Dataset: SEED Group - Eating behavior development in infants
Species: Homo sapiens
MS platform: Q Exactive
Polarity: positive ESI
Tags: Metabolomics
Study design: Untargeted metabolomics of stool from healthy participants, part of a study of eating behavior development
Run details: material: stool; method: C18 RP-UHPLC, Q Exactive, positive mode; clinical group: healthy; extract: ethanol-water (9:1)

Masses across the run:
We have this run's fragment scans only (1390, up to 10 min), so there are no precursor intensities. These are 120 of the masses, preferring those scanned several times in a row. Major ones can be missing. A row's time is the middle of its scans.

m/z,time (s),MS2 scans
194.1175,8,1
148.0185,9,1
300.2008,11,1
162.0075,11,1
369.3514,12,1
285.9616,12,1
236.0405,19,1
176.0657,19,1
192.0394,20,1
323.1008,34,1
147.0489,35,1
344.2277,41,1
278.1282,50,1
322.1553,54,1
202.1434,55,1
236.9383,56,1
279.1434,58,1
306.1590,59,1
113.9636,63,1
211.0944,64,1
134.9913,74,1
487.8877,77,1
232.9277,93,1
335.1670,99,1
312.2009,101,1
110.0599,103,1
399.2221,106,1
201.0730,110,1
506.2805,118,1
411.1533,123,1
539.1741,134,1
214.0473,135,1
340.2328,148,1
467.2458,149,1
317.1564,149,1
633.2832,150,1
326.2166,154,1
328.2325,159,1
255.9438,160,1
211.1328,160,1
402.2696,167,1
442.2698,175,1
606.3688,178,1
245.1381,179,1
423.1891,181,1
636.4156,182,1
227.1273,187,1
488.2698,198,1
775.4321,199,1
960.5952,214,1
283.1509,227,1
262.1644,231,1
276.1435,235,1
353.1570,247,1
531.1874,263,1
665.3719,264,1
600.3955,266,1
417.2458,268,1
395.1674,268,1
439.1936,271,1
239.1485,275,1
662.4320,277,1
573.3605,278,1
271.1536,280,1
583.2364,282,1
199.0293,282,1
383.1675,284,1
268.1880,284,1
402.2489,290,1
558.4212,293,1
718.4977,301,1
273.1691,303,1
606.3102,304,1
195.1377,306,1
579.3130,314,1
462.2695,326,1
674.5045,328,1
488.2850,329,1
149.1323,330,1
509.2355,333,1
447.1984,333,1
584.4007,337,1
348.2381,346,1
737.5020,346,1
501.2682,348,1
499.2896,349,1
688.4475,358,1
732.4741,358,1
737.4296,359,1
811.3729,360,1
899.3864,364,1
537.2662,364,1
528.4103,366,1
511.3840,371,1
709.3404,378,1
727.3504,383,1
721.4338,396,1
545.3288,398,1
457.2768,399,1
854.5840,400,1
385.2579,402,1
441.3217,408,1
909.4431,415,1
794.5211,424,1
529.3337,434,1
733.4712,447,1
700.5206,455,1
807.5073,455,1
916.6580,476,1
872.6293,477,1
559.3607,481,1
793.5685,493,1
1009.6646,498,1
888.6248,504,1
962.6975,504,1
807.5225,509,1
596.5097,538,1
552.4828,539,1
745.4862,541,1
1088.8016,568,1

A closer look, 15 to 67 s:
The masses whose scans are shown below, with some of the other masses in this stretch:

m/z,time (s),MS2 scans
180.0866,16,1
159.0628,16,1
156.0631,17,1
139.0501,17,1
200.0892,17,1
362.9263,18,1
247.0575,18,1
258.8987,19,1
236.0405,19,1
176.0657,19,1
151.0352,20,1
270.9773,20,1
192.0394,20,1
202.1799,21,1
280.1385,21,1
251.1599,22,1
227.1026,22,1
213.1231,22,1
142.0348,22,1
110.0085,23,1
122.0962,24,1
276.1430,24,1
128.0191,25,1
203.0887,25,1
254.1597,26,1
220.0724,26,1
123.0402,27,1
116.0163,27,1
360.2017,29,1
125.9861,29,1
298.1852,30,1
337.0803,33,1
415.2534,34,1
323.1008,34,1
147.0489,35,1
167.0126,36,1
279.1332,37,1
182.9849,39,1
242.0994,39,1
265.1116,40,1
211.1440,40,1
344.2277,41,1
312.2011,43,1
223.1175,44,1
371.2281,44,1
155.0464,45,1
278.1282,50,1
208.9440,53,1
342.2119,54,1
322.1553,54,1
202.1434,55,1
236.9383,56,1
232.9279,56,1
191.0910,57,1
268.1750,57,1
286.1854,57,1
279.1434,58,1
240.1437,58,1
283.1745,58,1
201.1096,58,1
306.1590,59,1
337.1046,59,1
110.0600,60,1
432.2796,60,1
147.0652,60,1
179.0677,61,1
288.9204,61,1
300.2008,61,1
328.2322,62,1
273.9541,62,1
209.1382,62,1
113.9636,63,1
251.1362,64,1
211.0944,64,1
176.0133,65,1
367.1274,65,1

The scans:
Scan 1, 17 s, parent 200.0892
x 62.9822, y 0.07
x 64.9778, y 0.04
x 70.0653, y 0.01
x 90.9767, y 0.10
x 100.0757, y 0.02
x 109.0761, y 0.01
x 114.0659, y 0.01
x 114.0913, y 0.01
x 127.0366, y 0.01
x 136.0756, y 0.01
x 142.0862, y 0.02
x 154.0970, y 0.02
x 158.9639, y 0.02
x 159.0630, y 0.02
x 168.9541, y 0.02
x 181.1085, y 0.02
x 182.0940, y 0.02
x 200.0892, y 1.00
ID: Ion formula probably C7H15NNaO4+. Another ion of the same compound would help confirm this.

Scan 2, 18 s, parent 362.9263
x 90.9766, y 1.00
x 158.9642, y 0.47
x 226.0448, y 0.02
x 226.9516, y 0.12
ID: Reads as salt cluster ion.

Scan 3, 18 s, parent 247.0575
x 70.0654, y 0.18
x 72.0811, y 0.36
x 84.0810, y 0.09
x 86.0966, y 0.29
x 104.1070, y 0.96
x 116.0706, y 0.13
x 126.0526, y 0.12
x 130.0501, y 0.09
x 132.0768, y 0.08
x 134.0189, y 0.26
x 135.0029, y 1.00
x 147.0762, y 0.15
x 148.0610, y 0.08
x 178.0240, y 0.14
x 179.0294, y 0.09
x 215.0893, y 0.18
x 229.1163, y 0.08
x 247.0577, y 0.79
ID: By mass alone: 130.0501 C5H8NO3+, 116.0706 C5H10NO2+, 86.0966 C5H12N+, 84.0810 C5H10N+, 72.0811 C4H10N+, 70.0654 C4H8N+. No confident formula. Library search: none.

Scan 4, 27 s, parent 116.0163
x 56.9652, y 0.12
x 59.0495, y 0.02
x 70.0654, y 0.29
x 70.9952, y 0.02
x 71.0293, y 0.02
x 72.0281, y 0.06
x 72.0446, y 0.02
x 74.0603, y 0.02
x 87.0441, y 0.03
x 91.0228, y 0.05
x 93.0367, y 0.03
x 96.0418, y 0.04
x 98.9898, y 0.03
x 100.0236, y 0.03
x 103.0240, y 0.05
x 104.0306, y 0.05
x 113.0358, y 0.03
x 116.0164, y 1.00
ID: Ion formula probably C4H6NOS+.

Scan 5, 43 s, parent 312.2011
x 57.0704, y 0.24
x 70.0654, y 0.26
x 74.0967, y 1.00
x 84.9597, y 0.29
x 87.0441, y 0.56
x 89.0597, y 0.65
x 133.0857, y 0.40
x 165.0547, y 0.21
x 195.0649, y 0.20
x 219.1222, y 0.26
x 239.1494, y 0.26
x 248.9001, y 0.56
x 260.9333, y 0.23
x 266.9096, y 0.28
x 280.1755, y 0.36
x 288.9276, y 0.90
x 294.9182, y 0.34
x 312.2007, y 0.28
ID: Ion formula probably C13H30NO7+.
Fragment ions:
  57.0704 C4H9+
  87.0441 C4H7O2+
  89.0597 C4H9O2+
  165.0547 C9H9O3+
  219.1222 C10H19O5+
  239.1494 C10H23O6+ (loss of C3H7NO)
  280.1755 C12H26NO6+ (loss of CH4O)
  312.2007 precursor

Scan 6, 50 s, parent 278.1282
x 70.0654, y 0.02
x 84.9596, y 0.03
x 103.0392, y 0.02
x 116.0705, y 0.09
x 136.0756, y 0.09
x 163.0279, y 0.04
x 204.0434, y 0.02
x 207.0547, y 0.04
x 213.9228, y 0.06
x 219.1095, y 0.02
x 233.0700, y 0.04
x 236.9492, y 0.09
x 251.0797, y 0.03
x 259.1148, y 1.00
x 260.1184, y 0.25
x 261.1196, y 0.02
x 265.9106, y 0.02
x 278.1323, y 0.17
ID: By mass alone: 136.0756 C8H10NO+, 116.0705 C5H10NO2+. No confident formula. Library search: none.

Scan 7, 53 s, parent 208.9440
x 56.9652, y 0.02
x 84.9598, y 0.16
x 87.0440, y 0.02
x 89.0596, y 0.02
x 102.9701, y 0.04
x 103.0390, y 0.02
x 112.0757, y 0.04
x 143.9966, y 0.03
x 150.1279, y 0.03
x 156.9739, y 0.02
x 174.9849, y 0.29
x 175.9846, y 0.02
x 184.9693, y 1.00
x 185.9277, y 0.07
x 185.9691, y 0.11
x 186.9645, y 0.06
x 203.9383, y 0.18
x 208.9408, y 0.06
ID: Reads as inorganic or metal-containing ion.

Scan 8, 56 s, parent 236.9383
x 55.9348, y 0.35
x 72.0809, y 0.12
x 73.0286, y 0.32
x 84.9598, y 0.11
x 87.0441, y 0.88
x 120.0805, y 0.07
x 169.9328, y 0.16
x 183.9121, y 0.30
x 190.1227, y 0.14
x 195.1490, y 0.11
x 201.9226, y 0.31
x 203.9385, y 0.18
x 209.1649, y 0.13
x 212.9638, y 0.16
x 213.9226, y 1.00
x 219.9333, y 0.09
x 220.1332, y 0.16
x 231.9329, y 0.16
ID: Reads as inorganic or metal-containing ion.

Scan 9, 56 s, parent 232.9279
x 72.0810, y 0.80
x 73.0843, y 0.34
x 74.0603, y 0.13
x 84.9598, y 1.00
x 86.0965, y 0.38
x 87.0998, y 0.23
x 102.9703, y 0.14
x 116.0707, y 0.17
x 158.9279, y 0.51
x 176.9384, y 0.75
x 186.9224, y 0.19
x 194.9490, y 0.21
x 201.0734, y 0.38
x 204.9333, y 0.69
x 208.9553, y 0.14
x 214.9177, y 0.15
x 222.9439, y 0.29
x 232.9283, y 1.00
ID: Reads as inorganic or metal-containing ion. This scan alone may not settle the call.

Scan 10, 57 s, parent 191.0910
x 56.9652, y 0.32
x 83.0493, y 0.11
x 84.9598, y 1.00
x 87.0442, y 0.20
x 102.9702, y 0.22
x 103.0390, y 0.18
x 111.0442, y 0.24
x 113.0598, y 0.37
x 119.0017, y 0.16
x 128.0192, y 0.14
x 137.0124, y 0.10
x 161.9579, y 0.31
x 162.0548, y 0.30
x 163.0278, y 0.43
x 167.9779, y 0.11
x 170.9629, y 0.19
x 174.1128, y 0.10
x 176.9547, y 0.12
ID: Ion formula probably C8H15O5+. This spectrum alone may not be enough to confirm it. Much of the strong signal is not assigned to this ion.

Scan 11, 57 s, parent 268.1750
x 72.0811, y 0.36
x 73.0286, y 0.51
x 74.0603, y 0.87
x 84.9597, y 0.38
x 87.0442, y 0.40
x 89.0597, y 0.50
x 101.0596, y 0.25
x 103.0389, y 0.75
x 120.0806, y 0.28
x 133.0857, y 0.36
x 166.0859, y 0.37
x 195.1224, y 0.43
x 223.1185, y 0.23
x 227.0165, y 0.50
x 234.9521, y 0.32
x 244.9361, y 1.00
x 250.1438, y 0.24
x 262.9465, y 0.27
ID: Ion formula probably C11H26NO6+. This spectrum alone may not be enough to confirm it.
Fragment ions:
  73.0286 C3H5O2+
  87.0442 C4H7O2+
  89.0597 C4H9O2+
  101.0596 C5H9O2+
  103.0389 C4H7O3+
  166.0859 C9H12NO2+
  195.1224 C8H19O5+ (loss of C3H7NO)
  223.1185 C9H19O6+ (loss of C2H7N)

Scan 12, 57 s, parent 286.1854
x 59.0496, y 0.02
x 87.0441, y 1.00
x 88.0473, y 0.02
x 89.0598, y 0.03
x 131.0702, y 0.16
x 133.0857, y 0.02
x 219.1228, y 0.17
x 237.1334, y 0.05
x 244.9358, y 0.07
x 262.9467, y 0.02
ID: Ion formula probably C11H28NO7+.
Ranked candidates for C11H24O7 [M+NH4]+:
  COC(O)COCCOCCOCCOCCO 47%
  none of these 53%
Fragment ions:
  87.0441 C4H7O2+
  131.0702 C6H11O3+
  219.1228 C10H19O5+
  237.1334 C10H21O6+

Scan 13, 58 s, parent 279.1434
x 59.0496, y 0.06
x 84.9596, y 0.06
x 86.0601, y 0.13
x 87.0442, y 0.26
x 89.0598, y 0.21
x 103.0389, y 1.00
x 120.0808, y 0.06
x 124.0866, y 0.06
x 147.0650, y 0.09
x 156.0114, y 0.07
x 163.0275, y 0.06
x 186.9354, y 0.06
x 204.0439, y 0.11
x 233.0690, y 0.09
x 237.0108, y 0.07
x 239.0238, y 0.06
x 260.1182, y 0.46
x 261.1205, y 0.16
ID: Likely formula C12H22O7 ([M+H]+, ion C12H23O7+). This scan alone may not settle the call.
Fragment ions:
  59.0496 C3H7O+
  87.0442 C4H7O2+
  89.0598 C4H9O2+
  103.0389 C4H7O3+
  147.0650 C6H11O4+

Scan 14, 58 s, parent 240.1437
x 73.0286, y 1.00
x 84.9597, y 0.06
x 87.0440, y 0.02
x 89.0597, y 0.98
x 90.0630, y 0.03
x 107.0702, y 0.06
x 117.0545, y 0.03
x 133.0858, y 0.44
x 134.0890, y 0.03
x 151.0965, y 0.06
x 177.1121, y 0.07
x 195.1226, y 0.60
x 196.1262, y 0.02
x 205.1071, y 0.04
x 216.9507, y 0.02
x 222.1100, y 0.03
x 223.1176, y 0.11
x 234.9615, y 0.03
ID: Likely 2-[2-[2-(2-hydroxyethoxy)ethoxy]ethoxy]ethyl formate, O=COCCOCCOCCOCCO (C9H18O6, [M+NH4]+).
Ranked candidates for C9H18O6 [M+NH4]+:
  2-[2-[2-(2-hydroxyethoxy)ethoxy]ethoxy]ethyl formate, O=COCCOCCOCCOCCO 74%
  none of these 26%
Fragment ions:
  73.0286 C3H5O2+
  89.0597 C4H9O2+ (*CCOCCO)
  107.0702 C4H11O3+
  151.0965 C6H15O4+ (loss of C3H7NO2)
  177.1121 C8H17O4+ (*CCOCCOCCOCCO)
  195.1226 C8H19O5+ (loss of CH3NO)
  205.1071 C9H17O5+ (loss of H2O + NH3)
  223.1176 C9H19O6+ (loss of NH3)

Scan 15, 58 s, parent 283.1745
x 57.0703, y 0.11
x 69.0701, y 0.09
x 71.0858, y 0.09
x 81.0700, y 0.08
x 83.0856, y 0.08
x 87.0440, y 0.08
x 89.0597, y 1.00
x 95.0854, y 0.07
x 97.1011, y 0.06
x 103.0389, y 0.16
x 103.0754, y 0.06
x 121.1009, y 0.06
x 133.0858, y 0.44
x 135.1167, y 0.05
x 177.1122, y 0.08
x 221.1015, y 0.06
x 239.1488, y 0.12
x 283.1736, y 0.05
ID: Likely Hexaethylene glycol, OCCOCCOCCOCCOCCOCCO (C12H26O7, [M+H]+).
Ranked candidates for C12H26O7 [M+H]+:
  Hexaethylene glycol, OCCOCCOCCOCCOCCOCCO 77%
  none of these 23%
Fragment ions:
  57.0703 C4H9+
  69.0701 C5H9+
  71.0858 C5H11+
  81.0700 C6H9+
  83.0856 C6H11+
  87.0440 C4H7O2+
  89.0597 C4H9O2+ (*CCOCCO)
  95.0854 C7H11+
  97.1011 C7H13+
  103.0389 C4H7O3+
  103.0754 C5H11O2+
  121.1009 C9H13+
  135.1167 C10H15+
  177.1122 C8H17O4+ (*CCOCCOCCOCCO)
  221.1015 C9H17O6+
  239.1488 C10H23O6+ (loss of C2H4O)
  283.1736 precursor

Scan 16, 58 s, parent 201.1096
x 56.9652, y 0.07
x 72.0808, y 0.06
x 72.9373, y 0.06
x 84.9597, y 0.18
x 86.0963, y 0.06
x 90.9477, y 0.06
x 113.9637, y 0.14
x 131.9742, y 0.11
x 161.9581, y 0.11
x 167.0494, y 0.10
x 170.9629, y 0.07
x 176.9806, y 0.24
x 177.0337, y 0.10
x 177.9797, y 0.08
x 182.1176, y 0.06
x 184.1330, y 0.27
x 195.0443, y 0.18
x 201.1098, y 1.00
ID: By mass alone: 72.0808 C4H10N+. No confident formula. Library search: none.

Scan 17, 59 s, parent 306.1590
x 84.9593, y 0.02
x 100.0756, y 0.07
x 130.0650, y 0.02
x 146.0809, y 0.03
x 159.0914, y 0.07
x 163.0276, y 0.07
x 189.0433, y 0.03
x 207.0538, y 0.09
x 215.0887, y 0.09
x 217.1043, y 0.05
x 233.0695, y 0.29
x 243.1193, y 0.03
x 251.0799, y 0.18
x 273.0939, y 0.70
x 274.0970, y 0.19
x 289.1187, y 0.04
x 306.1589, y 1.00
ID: By mass alone: 159.0914 C10H11N2+, 100.0756 C5H10NO+. No confident formula. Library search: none.

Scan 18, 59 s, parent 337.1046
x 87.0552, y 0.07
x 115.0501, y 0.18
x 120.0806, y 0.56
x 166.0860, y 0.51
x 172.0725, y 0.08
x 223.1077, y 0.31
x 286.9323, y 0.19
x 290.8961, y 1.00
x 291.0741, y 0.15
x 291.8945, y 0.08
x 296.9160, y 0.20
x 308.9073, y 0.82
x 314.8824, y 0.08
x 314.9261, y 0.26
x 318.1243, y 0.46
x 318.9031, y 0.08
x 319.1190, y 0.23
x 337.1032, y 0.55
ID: By mass alone: 120.0806 C8H10N+, 115.0501 C4H7N2O2+, 87.0552 C3H7N2O+. No confident formula. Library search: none.

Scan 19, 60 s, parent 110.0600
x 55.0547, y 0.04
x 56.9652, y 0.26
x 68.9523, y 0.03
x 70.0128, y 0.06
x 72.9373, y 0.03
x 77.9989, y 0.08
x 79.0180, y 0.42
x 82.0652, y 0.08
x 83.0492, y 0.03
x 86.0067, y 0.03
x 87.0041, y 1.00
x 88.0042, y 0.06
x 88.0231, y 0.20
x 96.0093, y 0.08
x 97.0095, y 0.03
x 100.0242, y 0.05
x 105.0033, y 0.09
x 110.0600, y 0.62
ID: Ion formula probably C6H8NO+. This scan alone may not settle the call. Much of the strong signal is not assigned to this ion.

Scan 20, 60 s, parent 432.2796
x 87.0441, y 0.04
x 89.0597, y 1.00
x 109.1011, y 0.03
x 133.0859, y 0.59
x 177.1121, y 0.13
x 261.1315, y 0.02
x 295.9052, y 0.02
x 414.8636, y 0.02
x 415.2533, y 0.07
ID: Likely Nonaethylene glycol, OCCOCCOCCOCCOCCOCCOCCOCCOCCO (C18H38O10, [M+NH4]+). Likely class: Organooxygen compounds.
Ranked candidates for C18H38O10 [M+NH4]+:
  Nonaethylene glycol, OCCOCCOCCOCCOCCOCCOCCOCCOCCO 87%
  none of these 13%
Fragment ions:
  87.0441 C4H7O2+
  89.0597 C4H9O2+ (*CCOCCO)
  177.1121 C8H17O4+ (*CCOCCOCCOCCO)
  415.2533 C18H39O10+ (loss of NH3)

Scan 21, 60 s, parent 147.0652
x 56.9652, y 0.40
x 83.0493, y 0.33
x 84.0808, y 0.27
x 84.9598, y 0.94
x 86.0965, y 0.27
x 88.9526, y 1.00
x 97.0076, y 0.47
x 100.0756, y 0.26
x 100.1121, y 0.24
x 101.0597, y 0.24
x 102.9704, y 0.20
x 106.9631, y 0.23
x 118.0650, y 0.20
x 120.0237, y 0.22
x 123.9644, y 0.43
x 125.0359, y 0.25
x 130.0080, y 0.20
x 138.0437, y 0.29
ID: Precursor loses CH2O2 to 101.0597, CH2O2 + H2O to 83.0493. By mass alone: 101.0597 C5H9O2+, 84.0808 C5H10N+, 83.0493 C5H7O+. No confident formula. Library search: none.

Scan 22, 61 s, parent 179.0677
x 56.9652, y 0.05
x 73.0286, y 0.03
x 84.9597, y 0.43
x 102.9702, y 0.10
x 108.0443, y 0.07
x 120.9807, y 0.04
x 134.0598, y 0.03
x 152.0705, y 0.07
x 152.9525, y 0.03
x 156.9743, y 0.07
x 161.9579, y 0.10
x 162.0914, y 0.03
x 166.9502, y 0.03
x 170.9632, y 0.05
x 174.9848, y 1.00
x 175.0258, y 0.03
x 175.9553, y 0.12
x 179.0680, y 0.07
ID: Ion formula probably C8H12NaO3+. Another ion of the same compound would help confirm this. Much of the strong signal is not assigned to this ion.

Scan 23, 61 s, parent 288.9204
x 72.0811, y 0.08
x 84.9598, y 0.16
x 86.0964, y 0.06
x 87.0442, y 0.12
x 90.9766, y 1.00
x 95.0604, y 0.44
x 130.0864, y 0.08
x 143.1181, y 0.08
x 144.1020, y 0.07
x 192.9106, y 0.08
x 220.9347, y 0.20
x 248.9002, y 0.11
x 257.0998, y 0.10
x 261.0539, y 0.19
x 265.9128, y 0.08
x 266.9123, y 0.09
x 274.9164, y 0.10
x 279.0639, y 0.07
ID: Reads as inorganic or metal-containing ion. This scan alone may not settle the call.

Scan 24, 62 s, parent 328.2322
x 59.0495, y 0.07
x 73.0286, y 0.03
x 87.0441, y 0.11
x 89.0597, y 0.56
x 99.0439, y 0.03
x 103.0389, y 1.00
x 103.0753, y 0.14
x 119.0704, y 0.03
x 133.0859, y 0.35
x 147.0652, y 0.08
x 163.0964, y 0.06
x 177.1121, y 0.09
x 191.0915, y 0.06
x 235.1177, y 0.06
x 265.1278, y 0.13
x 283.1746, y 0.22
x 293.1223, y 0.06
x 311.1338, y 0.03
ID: Likely formula C14H30O7 ([M+NH4]+, ion C14H34NO7+).
Fragment ions:
  59.0495 C3H7O+
  87.0441 C4H7O2+
  89.0597 C4H9O2+
  103.0389 C4H7O3+
  103.0753 C5H11O2+
  147.0652 C6H11O4+
  163.0964 C7H15O4+
  177.1121 C8H17O4+
  283.1746 C12H27O7+ (loss of C2H7N)

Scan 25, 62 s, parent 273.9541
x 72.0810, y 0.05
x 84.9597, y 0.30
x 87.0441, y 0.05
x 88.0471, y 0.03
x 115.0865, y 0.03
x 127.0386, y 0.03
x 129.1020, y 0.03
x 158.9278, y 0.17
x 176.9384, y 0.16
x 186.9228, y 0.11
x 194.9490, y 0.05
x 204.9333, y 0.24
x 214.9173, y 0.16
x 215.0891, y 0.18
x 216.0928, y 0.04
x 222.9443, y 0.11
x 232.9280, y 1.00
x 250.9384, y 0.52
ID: Reads as inorganic or metal-containing ion.

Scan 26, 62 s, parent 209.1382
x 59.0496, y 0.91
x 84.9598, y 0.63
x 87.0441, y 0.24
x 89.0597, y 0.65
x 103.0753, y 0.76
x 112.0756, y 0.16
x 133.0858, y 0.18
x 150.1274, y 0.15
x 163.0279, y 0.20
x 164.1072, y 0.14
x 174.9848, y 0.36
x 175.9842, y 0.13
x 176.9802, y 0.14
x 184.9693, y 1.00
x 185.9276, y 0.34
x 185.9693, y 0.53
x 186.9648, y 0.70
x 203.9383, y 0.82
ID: By mass alone: 164.1072 C10H14NO+, 112.0756 C6H10NO+, 103.0753 C5H11O2+, 89.0597 C4H9O2+, 59.0496 C3H7O+. No confident formula. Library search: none.

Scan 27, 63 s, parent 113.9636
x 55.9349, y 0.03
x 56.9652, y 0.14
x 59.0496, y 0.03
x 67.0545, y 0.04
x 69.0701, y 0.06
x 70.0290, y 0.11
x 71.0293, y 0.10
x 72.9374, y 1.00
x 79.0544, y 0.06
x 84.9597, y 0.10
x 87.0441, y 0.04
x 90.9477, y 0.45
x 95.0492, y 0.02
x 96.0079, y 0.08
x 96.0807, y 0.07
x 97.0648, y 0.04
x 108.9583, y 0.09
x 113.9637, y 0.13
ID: Probably not a sample metabolite as such: iron adduct ion, FeC2H4NO+.

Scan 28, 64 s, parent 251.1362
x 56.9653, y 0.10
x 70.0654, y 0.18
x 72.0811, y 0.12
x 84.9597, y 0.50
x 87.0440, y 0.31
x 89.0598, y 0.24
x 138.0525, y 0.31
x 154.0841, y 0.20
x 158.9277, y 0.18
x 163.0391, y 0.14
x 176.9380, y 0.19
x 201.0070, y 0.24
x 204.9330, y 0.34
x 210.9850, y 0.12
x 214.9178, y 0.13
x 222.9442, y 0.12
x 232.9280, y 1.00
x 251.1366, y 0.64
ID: Ion formula probably C11H20N2NaO3+. This scan alone may not settle the call. Much of the strong signal is not assigned to this ion.

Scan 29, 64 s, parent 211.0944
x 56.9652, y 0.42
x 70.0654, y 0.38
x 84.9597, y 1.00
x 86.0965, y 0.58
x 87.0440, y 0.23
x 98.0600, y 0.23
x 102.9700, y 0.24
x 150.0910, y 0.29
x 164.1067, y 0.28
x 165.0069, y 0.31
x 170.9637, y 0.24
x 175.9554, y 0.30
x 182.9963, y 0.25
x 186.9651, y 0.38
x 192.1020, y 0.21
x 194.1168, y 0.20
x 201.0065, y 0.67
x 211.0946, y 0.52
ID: By mass alone: 87.0440 C4H7O2+, 70.0654 C4H8N+. No confident formula. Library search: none.

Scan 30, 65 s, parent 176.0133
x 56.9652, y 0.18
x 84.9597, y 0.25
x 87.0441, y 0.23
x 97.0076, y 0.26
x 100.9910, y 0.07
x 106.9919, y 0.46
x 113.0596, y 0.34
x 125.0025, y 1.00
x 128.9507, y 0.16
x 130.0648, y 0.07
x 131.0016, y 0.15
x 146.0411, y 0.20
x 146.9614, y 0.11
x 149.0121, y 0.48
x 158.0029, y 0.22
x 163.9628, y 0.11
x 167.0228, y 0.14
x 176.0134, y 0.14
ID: Probably not a sample metabolite as such: calcium adduct ion, CaC6H6N3O+.

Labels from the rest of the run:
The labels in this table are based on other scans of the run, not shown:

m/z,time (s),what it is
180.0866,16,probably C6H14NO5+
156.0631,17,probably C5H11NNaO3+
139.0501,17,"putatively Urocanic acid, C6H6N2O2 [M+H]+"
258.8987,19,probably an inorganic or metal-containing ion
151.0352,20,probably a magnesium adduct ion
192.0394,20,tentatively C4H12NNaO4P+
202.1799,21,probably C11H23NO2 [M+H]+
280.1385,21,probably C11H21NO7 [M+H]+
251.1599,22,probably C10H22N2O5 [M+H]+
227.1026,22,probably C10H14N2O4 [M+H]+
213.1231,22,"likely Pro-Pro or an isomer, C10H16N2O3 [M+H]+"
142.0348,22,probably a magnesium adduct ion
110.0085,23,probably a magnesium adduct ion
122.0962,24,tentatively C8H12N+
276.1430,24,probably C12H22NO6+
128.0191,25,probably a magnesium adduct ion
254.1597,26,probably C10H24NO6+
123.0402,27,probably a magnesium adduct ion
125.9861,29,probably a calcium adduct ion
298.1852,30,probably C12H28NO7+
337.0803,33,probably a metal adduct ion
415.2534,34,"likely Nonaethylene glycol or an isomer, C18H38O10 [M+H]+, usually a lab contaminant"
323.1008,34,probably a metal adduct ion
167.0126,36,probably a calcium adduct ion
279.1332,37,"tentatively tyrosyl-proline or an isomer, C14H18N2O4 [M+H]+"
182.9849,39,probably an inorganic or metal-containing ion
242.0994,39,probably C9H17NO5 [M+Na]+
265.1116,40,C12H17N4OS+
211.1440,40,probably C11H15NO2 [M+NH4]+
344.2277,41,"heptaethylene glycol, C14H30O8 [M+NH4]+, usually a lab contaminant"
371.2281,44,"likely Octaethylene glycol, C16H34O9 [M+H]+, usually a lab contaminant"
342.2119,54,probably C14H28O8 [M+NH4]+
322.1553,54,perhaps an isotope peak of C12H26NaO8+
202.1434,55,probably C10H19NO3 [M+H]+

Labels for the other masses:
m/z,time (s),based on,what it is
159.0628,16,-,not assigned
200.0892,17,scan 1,tentatively C7H15NNaO4+
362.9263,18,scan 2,probably a salt cluster ion
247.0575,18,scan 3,not assigned
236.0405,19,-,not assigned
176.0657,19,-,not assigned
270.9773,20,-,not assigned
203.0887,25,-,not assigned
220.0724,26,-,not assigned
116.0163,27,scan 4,tentatively C4H6NOS+
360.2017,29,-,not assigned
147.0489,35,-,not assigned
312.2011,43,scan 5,tentatively C13H30NO7+
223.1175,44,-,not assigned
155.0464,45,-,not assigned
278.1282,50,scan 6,not assigned
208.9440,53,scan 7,probably an inorganic or metal-containing ion
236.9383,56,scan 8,probably an inorganic or metal-containing ion
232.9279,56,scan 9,probably an inorganic or metal-containing ion
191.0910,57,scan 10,tentatively C8H15O5+ (the spectrum may be mixed)
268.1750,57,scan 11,tentatively C11H26NO6+
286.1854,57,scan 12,tentatively C11H28NO7+
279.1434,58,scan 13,probably C12H22O7 [M+H]+
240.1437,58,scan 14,"likely 2-[2-[2-(2-hydroxyethoxy)ethoxy]ethoxy]ethyl formate, C9H18O6 [M+NH4]+, usually a lab contaminant"
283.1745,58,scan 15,"likely Hexaethylene glycol, C12H26O7 [M+H]+, usually a lab contaminant"
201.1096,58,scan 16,not assigned
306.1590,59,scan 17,not assigned
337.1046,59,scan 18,not assigned
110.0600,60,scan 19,tentatively C6H8NO+ (the spectrum may be mixed)
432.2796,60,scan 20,"likely Nonaethylene glycol, C18H38O10 [M+NH4]+, usually a lab contaminant"
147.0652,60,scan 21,not assigned
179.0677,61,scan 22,tentatively C8H12NaO3+ (the spectrum may be mixed)
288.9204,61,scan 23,probably an inorganic or metal-containing ion
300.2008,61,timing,"probably [M+NH4]+ of the molecule that gives 283.1745 (likely Hexaethylene glycol), usually a lab contaminant"
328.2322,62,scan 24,probably C14H30O7 [M+NH4]+
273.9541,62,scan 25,probably an inorganic or metal-containing ion
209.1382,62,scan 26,not assigned
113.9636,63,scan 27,probably an iron adduct ion
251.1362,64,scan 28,tentatively C11H20N2NaO3+ (the spectrum may be mixed)
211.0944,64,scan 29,not assigned
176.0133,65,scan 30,probably a calcium adduct ion
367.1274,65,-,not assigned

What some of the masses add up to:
- At 58 s, 2 masses probably come from one molecule, likely Hexaethylene glycol (C12H26O7), usually a lab contaminant: 283.1745 [M+H]+ and 300.2008 [M+NH4]+.